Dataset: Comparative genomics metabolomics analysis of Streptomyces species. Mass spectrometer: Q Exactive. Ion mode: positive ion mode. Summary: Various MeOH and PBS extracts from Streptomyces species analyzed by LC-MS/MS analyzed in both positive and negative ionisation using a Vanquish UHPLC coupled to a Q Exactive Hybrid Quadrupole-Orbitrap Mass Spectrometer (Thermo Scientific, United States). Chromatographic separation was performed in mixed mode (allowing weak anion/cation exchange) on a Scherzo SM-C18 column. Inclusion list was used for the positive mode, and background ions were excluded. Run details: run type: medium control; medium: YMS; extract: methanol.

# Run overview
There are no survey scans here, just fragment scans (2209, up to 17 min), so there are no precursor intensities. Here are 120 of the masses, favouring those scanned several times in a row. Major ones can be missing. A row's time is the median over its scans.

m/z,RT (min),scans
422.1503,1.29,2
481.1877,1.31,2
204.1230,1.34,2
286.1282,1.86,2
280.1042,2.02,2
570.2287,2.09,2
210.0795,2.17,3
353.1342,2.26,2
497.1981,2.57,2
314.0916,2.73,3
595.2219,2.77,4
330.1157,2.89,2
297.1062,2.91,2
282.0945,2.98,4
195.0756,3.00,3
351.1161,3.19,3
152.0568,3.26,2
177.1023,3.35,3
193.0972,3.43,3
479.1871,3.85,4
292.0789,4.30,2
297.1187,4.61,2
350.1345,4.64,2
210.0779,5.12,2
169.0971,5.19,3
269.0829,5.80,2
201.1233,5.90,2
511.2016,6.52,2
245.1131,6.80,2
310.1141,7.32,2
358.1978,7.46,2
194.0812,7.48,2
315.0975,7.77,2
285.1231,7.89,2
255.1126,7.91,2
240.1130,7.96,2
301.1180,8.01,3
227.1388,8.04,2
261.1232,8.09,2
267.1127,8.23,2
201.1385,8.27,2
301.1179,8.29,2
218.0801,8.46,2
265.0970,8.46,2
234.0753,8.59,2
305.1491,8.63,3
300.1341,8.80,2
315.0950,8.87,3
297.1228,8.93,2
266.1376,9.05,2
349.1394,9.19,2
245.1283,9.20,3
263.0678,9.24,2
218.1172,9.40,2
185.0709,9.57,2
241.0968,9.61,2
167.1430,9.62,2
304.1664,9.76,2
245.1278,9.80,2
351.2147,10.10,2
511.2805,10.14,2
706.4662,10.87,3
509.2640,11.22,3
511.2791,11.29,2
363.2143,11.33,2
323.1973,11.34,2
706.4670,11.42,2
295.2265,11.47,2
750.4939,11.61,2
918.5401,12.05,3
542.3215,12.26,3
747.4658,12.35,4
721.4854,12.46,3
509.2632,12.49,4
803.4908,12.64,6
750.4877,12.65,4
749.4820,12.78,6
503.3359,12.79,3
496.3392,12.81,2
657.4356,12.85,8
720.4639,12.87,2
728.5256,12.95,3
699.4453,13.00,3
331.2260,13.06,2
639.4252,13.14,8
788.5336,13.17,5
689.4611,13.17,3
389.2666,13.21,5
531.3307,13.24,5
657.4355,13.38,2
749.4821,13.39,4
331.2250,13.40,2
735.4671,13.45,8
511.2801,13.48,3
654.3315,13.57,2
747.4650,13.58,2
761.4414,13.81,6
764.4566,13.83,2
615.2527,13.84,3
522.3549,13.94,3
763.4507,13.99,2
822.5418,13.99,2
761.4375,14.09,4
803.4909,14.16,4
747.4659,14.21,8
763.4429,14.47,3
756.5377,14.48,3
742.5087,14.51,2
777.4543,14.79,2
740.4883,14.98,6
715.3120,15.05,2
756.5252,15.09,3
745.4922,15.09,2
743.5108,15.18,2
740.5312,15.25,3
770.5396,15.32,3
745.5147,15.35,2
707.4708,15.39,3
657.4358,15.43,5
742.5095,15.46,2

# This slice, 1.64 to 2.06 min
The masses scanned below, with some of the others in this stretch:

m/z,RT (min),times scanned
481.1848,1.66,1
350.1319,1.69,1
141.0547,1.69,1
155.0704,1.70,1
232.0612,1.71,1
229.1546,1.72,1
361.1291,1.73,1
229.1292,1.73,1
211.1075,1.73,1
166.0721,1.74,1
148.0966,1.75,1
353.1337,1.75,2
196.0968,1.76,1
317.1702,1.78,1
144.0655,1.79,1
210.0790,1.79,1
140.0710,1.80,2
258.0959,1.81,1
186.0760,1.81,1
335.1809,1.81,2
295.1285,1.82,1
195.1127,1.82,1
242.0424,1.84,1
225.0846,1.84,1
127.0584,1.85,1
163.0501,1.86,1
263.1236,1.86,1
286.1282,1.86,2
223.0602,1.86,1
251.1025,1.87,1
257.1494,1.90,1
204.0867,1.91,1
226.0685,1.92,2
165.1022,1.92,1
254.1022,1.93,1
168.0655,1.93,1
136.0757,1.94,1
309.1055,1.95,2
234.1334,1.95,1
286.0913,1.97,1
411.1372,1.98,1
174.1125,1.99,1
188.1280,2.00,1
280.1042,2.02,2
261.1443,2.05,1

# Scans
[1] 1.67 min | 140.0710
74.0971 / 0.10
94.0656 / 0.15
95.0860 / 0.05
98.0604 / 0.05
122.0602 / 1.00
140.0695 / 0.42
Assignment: Ion C7H10NO2+, likely [M+H]+ of C7H9NO2; structure open. Confidence 0.91.
Assigned peaks:
- 94.0656 = C6H8N+
- 98.0604 = C5H8NO+
- 122.0602 = C7H8NO+
- 140.0695 = precursor

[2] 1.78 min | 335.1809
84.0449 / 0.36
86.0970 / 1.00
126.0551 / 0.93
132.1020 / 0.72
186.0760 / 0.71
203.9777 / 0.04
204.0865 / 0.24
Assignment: Ion formula probably C14H27N2O7+. Confidence 0.51.
Assigned peaks:
- 84.0449 = C4H6NO+
- 86.0970 = C5H12N+
- 126.0551 = C6H8NO2+
- 132.1020 = C6H14NO2+
- 186.0760 = C8H12NO4+
- 204.0865 = C8H14NO5+

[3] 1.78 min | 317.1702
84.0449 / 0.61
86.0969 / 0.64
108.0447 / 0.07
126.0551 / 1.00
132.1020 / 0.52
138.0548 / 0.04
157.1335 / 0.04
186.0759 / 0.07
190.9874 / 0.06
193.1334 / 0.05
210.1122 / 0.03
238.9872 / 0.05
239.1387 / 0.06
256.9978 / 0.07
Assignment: Ion C14H25N2O6+, likely [M+H]+ of C14H24N2O6; structure open. Confidence 0.88.
Assigned peaks:
- 84.0449 = C4H6NO+
- 86.0969 = C5H12N+
- 108.0447 = C6H6NO+
- 126.0551 = C6H8NO2+
- 132.1020 = C6H14NO2+
- 157.1335 = C8H17N2O+
- 186.0759 = C8H12NO4+
- 193.1334 = C11H17N2O+
- 239.1387 = C12H19N2O3+

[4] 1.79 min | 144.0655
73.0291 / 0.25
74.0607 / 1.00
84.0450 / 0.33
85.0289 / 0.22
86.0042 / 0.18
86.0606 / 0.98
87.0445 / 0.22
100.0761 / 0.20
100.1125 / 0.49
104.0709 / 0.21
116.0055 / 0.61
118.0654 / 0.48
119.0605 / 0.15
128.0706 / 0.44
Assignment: Ion formula C6H10NO3+; adduct and structure open. Confidence 0.97.
Assigned peaks:
- 73.0291 = C3H5O2+
- 74.0607 = C3H8NO+
- 84.0450 = C4H6NO+
- 85.0289 = C4H5O2+
- 86.0606 = C4H8NO+
- 87.0445 = C4H7O2+
- 100.0761 = C5H10NO+

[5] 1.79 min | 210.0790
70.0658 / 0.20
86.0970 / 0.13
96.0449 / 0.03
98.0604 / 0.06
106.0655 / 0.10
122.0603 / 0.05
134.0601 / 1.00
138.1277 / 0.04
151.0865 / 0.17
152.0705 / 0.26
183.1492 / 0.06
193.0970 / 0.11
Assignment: Ion formula probably C7H16NO4S+. This scan alone may not settle the call.

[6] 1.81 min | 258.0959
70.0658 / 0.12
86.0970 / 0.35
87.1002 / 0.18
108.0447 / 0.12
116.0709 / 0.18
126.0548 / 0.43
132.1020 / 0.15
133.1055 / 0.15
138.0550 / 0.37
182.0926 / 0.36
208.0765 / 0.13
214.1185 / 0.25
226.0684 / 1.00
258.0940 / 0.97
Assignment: Mass differences fit C5H8O4 to 126.0548. Fragments with one fitting formula: 138.0550 C7H8NO2+, 132.1020 C6H14NO2+, 126.0548 C6H8NO2+, 116.0709 C5H10NO2+, 108.0447 C6H6NO+, 86.0970 C5H12N+.

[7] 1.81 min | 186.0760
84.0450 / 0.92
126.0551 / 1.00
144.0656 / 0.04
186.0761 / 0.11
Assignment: Ion formula C8H12NO4+; adduct and structure open. Confidence 0.99.
Assigned peaks:
- 84.0450 = C4H6NO+
- 126.0551 = C6H8NO2+
- 186.0761 = precursor

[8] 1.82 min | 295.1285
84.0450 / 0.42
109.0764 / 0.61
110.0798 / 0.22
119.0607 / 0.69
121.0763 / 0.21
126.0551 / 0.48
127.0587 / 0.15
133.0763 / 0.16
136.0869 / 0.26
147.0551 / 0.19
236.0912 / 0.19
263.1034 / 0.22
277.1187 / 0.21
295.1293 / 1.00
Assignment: Ion formula probably C14H19N2O5+. Confidence 0.63.
Assigned peaks:
- 84.0450 = C4H6NO+
- 109.0764 = C6H9N2+
- 119.0607 = C7H7N2+
- 121.0763 = C7H9N2+
- 126.0551 = C6H8NO2+
- 133.0763 = C8H9N2+
- 147.0551 = C8H7N2O+
- 236.0912 = C12H14NO4+
- 263.1034 = C13H15N2O4+
- 277.1187 = C14H17N2O4+
- 295.1293 = precursor

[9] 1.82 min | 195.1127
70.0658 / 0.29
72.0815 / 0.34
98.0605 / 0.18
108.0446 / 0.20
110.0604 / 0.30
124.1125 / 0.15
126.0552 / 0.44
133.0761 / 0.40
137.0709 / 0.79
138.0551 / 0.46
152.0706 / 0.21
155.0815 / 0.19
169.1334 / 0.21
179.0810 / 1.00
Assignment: Ion C10H15N2O2+, likely [M+H]+ of C10H14N2O2; structure open. Confidence 0.84.
Assigned peaks:
- 70.0658 = C4H8N+
- 72.0815 = C4H10N+
- 98.0605 = C5H8NO+
- 108.0446 = C6H6NO+
- 110.0604 = C6H8NO+
- 124.1125 = C8H14N+
- 126.0552 = C6H8NO2+
- 133.0761 = C8H9N2+
- 137.0709 = C7H9N2O+
- 138.0551 = C7H8NO2+
- 152.0706 = C8H10NO2+
- 155.0815 = C7H11N2O2+
- 179.0810 = C9H11N2O2+
Ranked candidates for C10H14N2O2 [M+H]+:
- 0.14 2,5-bis(dimethylamino)cyclohexa-2,5-diene-1,4-dione, CN(C)C1=CC(=O)C(N(C)C)=CC1=O
- 0.86 not listed

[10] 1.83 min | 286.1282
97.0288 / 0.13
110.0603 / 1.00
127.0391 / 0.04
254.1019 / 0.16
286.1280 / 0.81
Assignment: Ion C13H20NO6+, likely [M+H]+ of C13H19NO6; structure open. Confidence 0.97.
Assigned peaks:
- 97.0288 = C5H5O2+
- 110.0603 = C6H8NO+
- 254.1019 = C12H16NO5+
- 286.1280 = precursor
Ranked candidates for C13H19NO6 [M+H]+:
- 0.05 COC1C(CO)OC(Oc2ccc(N)cc2)C(O)C1O
- 0.04 2-(4-aminophenoxy)-6-(methoxymethyl)oxane-3,4,5-triol, COCC1OC(Oc2ccc(N)cc2)C(O)C(O)C1O
- 0.04 COC1C(O)C(CO)OC(Oc2ccc(N)cc2)C1O
- 0.87 not listed

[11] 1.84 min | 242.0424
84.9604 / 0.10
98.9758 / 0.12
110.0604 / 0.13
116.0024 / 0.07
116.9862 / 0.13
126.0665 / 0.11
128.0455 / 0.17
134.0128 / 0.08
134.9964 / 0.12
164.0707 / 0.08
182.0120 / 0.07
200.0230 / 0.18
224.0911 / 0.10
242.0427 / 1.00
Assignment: Fragments with one fitting formula: 126.0665 C5H8N3O+.

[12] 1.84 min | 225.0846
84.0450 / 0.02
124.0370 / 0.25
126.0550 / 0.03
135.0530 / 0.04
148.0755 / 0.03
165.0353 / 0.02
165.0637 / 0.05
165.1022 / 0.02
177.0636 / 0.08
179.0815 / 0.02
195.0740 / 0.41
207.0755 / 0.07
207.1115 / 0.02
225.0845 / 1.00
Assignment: Mass differences fit H2O to 207.0755, CH2O to 195.0740, C2H4O2 to 165.0637. Fragments with one fitting formula: 126.0550 C6H8NO2+. Tentative formulas, best first: C8H14N2NaO4+, score 0.24.

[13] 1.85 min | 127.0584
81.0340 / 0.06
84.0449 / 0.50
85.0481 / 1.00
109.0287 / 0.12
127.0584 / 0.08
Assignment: Mass differences fit C2H2O to 85.0481.

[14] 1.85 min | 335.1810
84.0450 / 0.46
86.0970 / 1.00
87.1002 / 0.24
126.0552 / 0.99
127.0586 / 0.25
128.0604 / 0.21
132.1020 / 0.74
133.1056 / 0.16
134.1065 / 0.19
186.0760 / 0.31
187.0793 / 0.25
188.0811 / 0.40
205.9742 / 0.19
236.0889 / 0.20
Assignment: Ion formula probably C14H27N2O7+. This ion alone may not settle the call. Confidence 0.86.
Assigned peaks:
- 84.0450 = C4H6NO+
- 86.0970 = C5H12N+
- 126.0552 = C6H8NO2+
- 132.1020 = C6H14NO2+
- 186.0760 = C8H12NO4+

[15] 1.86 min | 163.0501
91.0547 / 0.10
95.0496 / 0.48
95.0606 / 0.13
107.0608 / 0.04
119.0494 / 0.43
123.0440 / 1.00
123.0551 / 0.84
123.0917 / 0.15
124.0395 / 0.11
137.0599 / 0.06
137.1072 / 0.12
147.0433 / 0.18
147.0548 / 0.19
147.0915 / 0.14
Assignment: Ion formula probably C8H7N2O2+. Confidence 0.89.
Assigned peaks:
- 91.0547 = C7H7+
- 95.0496 = C6H7O+
- 107.0608 = C6H7N2+
- 123.0440 = C7H7O2+
- 124.0395 = C6H6NO2+

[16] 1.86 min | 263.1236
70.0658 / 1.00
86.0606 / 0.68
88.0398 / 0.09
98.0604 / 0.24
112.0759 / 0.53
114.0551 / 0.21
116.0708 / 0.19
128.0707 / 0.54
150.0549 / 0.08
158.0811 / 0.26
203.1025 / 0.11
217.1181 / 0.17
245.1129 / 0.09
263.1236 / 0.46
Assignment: Ion C10H19N2O6+, likely [M+H]+ of C10H18N2O6; structure open. Confidence 0.99. Class: Carboxylic acids and derivatives.
Assigned peaks:
- 70.0658 = C4H8N+
- 86.0606 = C4H8NO+
- 88.0398 = C3H6NO2+
- 98.0604 = C5H8NO+
- 112.0759 = C6H10NO+
- 114.0551 = C5H8NO2+
- 116.0708 = C5H10NO2+
- 128.0707 = C6H10NO2+
- 150.0549 = C8H8NO2+
- 158.0811 = C7H12NO3+
- 203.1025 = C8H15N2O4+
- 217.1181 = C9H17N2O4+
- 245.1129 = C10H17N2O5+
- 263.1236 = precursor

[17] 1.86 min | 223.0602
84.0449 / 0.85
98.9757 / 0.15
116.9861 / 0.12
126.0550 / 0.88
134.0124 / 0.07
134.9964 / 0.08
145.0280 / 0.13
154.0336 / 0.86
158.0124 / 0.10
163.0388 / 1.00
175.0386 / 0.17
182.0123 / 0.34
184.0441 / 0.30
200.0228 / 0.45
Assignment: Mass differences fit C2H4O2 to 163.0388. Fragments with one fitting formula: 84.0449 C4H6NO+.

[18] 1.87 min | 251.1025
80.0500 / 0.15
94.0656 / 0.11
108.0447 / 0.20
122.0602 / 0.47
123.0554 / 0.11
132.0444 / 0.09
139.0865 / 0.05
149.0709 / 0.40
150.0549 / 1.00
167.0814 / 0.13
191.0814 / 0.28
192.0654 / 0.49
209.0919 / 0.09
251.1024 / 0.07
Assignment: Ion C12H15N2O4+, likely [M+H]+ of C12H14N2O4; structure open. Confidence 0.77.
Assigned peaks:
- 80.0500 = C5H6N+
- 94.0656 = C6H8N+
- 108.0447 = C6H6NO+
- 122.0602 = C7H8NO+
- 123.0554 = C6H7N2O+
- 132.0444 = C8H6NO+
- 139.0865 = C7H11N2O+
- 149.0709 = C8H9N2O+
- 150.0549 = C8H8NO2+
- 167.0814 = C8H11N2O2+
- 191.0814 = C10H11N2O2+
- 192.0654 = C10H10NO3+
- 209.0919 = C10H13N2O3+
- 251.1024 = precursor

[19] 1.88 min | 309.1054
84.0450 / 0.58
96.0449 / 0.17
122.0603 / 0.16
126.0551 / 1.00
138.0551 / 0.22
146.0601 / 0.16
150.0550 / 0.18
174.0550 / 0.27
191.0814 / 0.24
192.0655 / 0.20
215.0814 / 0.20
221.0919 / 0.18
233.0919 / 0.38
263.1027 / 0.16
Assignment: Probably not a sample metabolite as such: calcium adduct ion, CaC6H22N4O6Na+. Confidence 0.57.

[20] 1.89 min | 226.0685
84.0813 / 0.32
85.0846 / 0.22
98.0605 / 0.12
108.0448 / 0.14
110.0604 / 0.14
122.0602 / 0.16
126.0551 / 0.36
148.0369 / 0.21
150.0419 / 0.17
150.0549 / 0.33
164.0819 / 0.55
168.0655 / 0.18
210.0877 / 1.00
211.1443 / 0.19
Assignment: Ion formula probably C8H13NNaO5+. This ion alone may not settle the call.

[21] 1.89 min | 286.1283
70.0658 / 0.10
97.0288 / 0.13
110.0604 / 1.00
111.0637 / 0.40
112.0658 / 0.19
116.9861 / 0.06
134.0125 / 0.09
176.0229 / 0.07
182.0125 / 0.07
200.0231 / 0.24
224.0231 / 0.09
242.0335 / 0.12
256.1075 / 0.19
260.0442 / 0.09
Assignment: Ion formula probably C13H20NO6+. Confidence 0.59.
Assigned peaks:
- 70.0658 = C4H8N+
- 97.0288 = C5H5O2+
- 110.0604 = C6H8NO+

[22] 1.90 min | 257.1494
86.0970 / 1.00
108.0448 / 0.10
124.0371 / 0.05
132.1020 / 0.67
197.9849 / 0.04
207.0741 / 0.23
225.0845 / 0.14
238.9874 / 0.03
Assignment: Ion C12H21N2O4+, likely [M+H]+ of C12H20N2O4; structure open. Confidence 0.82.
Assigned peaks:
- 86.0970 = C5H12N+
- 108.0448 = C6H6NO+
- 132.1020 = C6H14NO2+

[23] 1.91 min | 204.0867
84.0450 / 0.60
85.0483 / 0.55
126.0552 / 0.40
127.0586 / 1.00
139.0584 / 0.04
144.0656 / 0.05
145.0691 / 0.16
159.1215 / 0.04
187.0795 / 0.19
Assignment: Ion formula C8H14NO5+; adduct and structure open.

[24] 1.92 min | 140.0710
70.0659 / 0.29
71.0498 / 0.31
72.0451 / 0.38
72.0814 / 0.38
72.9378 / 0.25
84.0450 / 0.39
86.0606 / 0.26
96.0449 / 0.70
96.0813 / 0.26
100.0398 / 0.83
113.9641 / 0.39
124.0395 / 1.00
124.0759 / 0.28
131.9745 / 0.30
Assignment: Ion formula probably C7H10NO2+. Confidence 0.78.
Assigned peaks:
- 70.0659 = C4H8N+
- 71.0498 = C4H7O+
- 72.0451 = C3H6NO+
- 84.0450 = C4H6NO+
- 86.0606 = C4H8NO+
- 96.0449 = C5H6NO+
- 96.0813 = C6H10N+
- 100.0398 = C4H6NO2+
- 124.0395 = C6H6NO2+

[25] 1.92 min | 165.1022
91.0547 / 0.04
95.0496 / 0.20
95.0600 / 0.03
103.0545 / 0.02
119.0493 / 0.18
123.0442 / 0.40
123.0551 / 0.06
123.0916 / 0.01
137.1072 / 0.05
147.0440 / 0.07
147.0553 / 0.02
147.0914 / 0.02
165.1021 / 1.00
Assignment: Ion formula C9H13N2O+; adduct and structure open. Confidence 0.99.
Assigned peaks:
- 91.0547 = C7H7+
- 95.0496 = C6H7O+
- 95.0600 = C5H7N2+
- 103.0545 = C8H7+
- 119.0493 = C8H7O+
- 123.0551 = C6H7N2O+
- 137.1072 = C8H13N2+
- 147.0914 = C9H11N2+
- 165.1021 = precursor

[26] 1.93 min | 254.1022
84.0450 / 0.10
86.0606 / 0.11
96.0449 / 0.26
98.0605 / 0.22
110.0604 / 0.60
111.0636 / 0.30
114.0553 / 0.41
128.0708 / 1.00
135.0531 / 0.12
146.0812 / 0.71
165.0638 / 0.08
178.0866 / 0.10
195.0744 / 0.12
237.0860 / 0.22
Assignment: Ion C12H16NO5+, likely [M+H]+ of C12H15NO5; structure open. Confidence 0.82.
Assigned peaks:
- 84.0450 = C4H6NO+
- 86.0606 = C4H8NO+
- 96.0449 = C5H6NO+
- 98.0605 = C5H8NO+
- 110.0604 = C6H8NO+
- 114.0553 = C5H8NO2+
- 128.0708 = C6H10NO2+
- 146.0812 = C6H12NO3+
- 178.0866 = C10H12NO2+

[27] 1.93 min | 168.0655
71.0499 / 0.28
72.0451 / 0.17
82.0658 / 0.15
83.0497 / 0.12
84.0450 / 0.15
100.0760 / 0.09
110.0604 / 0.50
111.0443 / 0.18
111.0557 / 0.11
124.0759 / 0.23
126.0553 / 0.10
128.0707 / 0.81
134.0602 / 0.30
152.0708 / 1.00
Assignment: Ion formula C8H10NO3+; adduct and structure open. Confidence 1.00.
Assigned peaks:
- 71.0499 = C4H7O+
- 72.0451 = C3H6NO+
- 82.0658 = C5H8N+
- 83.0497 = C5H7O+
- 84.0450 = C4H6NO+
- 110.0604 = C6H8NO+
- 111.0443 = C6H7O2+
- 124.0759 = C7H10NO+
- 126.0553 = C6H8NO2+

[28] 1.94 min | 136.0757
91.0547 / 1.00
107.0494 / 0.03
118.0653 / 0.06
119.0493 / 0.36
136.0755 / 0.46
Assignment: Ion formula C8H10NO+; adduct and structure open. Confidence 1.00.
Assigned peaks:
- 91.0547 = C7H7+
- 118.0653 = C8H8N+
- 119.0493 = C8H7O+
- 136.0755 = precursor

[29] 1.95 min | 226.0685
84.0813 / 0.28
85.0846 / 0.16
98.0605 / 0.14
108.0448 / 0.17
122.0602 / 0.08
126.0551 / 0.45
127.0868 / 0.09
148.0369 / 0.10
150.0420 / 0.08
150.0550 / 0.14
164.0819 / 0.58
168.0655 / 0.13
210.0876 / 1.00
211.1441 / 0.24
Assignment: Ion formula C8H13NNaO5+; adduct and structure open. This ion alone may not settle the call.

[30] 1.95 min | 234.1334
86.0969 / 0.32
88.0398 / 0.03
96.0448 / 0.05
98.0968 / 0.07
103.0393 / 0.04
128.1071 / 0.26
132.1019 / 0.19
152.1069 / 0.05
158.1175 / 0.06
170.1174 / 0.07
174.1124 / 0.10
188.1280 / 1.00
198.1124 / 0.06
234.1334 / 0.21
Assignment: Ion C10H20NO5+, likely [M+H]+ of C10H19NO5; structure open. Confidence 0.96.
Assigned peaks:
- 86.0969 = C5H12N+
- 96.0448 = C5H6NO+
- 98.0968 = C6H12N+
- 128.1071 = C7H14NO+
- 132.1019 = C6H14NO2+
- 152.1069 = C9H14NO+
- 158.1175 = C8H16NO2+
- 170.1174 = C9H16NO2+
- 174.1124 = C8H16NO3+
- 188.1280 = C9H18NO3+
- 198.1124 = C10H16NO3+
- 234.1334 = precursor
Ranked candidates for C10H19NO5 [M+H]+:
- 0.16 CC(C)CC(NCC(O)CC(=O)O)C(=O)O (in silico)
- 0.11 CC(C)CC(NCCC(O)C(=O)O)C(=O)O
- 0.73 not listed

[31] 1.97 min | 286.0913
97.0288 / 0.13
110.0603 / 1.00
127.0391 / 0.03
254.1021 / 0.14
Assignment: Mass differences fit C6H8O6 to 110.0603. Tentative formulas, best first: C12H16NO7+, score 0.89. Top candidate: [M+H]+ of C12H15NO7. If C12H16NO7+: peaks explained: 110.0603 C6H8NO+, 97.0288 C5H5O2+.

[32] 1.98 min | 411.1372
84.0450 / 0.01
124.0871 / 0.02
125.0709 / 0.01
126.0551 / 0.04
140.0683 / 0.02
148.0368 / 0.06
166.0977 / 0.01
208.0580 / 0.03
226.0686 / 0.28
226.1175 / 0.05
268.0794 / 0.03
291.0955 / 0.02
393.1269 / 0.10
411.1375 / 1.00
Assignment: Mass differences fit H2O to 393.1269, C8H13NO5 to 208.0580. Fragments with one fitting formula: 126.0551 C6H8NO2+, 124.0871 C6H10N3+.

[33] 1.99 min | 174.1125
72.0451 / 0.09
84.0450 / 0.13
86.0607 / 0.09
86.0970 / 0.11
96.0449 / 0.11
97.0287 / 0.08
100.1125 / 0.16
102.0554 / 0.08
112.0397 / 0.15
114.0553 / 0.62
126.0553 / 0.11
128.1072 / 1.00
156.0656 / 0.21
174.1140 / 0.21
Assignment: Ion formula C8H16NO3+; adduct and structure open. Possibly formed in the source. Confidence 0.99.
Assigned peaks:
- 72.0451 = C3H6NO+
- 84.0450 = C4H6NO+
- 86.0607 = C4H8NO+
- 86.0970 = C5H12N+
- 96.0449 = C5H6NO+
- 97.0287 = C5H5O2+
- 100.1125 = C6H14N+
- 102.0554 = C4H8NO2+
- 112.0397 = C5H6NO2+
- 114.0553 = C5H8NO2+
- 126.0553 = C6H8NO2+
- 128.1072 = C7H14NO+
- 174.1140 = precursor

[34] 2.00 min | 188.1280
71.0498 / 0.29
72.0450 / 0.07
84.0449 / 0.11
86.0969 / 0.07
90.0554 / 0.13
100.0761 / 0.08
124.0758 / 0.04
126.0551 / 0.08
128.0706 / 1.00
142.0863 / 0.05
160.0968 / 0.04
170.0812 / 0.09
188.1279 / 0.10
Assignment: Ion formula C9H18NO3+; adduct and structure open. Possibly formed in the source. Confidence 0.99.
Assigned peaks:
- 71.0498 = C4H7O+
- 72.0450 = C3H6NO+
- 84.0449 = C4H6NO+
- 86.0969 = C5H12N+
- 90.0554 = C3H8NO2+
- 100.0761 = C5H10NO+
- 126.0551 = C6H8NO2+
- 128.0706 = C6H10NO2+
- 142.0863 = C7H12NO2+
- 160.0968 = C7H14NO3+
- 188.1279 = precursor

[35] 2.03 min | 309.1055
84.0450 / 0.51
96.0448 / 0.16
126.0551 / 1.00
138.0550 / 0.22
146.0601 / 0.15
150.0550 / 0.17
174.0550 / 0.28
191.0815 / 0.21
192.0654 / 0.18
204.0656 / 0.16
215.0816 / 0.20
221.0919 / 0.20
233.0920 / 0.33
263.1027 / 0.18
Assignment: Probably not a sample metabolite as such: calcium adduct ion, CaC6H22N4O6Na+. Confidence 0.57.

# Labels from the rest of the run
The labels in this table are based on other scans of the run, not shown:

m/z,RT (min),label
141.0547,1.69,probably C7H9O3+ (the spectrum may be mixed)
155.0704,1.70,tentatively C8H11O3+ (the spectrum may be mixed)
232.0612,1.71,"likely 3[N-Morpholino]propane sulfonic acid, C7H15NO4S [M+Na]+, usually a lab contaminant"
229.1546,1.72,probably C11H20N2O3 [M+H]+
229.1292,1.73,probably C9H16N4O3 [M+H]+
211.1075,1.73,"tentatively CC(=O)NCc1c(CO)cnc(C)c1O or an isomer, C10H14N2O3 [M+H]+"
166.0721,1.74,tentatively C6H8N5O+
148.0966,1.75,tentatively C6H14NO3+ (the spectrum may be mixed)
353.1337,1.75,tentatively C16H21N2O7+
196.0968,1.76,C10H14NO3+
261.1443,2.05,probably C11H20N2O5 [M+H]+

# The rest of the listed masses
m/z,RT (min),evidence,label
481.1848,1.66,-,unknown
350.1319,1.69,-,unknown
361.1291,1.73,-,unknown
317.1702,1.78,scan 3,probably C14H24N2O6 [M+H]+
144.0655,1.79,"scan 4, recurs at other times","C6H10NO3+ (perhaps background, or a peak's tail)"
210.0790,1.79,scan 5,tentatively C7H16NO4S+
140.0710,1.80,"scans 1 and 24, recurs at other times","probably C7H9NO2 [M+H]+ (perhaps background, or a peak's tail)"
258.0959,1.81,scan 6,unknown
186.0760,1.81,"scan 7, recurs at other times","C8H12NO4+ (perhaps background, or a peak's tail)"
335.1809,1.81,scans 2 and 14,tentatively C14H27N2O7+
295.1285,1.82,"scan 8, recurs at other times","tentatively C14H19N2O5+ (perhaps background, or a peak's tail)"
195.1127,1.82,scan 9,probably C10H14N2O2 [M+H]+
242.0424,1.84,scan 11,unknown
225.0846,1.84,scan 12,unknown
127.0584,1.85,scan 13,unknown
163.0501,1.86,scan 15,tentatively C8H7N2O2+
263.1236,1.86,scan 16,probably C10H18N2O6 [M+H]+
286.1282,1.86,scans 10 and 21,probably C13H19NO6 [M+H]+
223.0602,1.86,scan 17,unknown
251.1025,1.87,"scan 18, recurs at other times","probably C12H14N2O4 [M+H]+ (perhaps background, or a peak's tail)"
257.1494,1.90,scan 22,probably C12H20N2O4 [M+H]+
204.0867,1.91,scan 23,probably C8H14NO5+
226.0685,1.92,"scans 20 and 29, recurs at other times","tentatively C8H13NNaO5+ (perhaps background, or a peak's tail)"
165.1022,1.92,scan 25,C9H13N2O+
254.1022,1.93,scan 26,probably C12H15NO5 [M+H]+
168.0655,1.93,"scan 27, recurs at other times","C8H10NO3+ (perhaps background, or a peak's tail)"
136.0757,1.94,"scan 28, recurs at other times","C8H10NO+ (perhaps background, or a peak's tail)"
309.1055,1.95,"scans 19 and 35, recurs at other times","probably a calcium adduct ion (perhaps background, or a peak's tail)"
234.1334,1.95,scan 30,probably C10H19NO5 [M+H]+
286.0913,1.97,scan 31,unknown
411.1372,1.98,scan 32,unknown
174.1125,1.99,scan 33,C8H16NO3+
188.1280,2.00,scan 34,C9H18NO3+
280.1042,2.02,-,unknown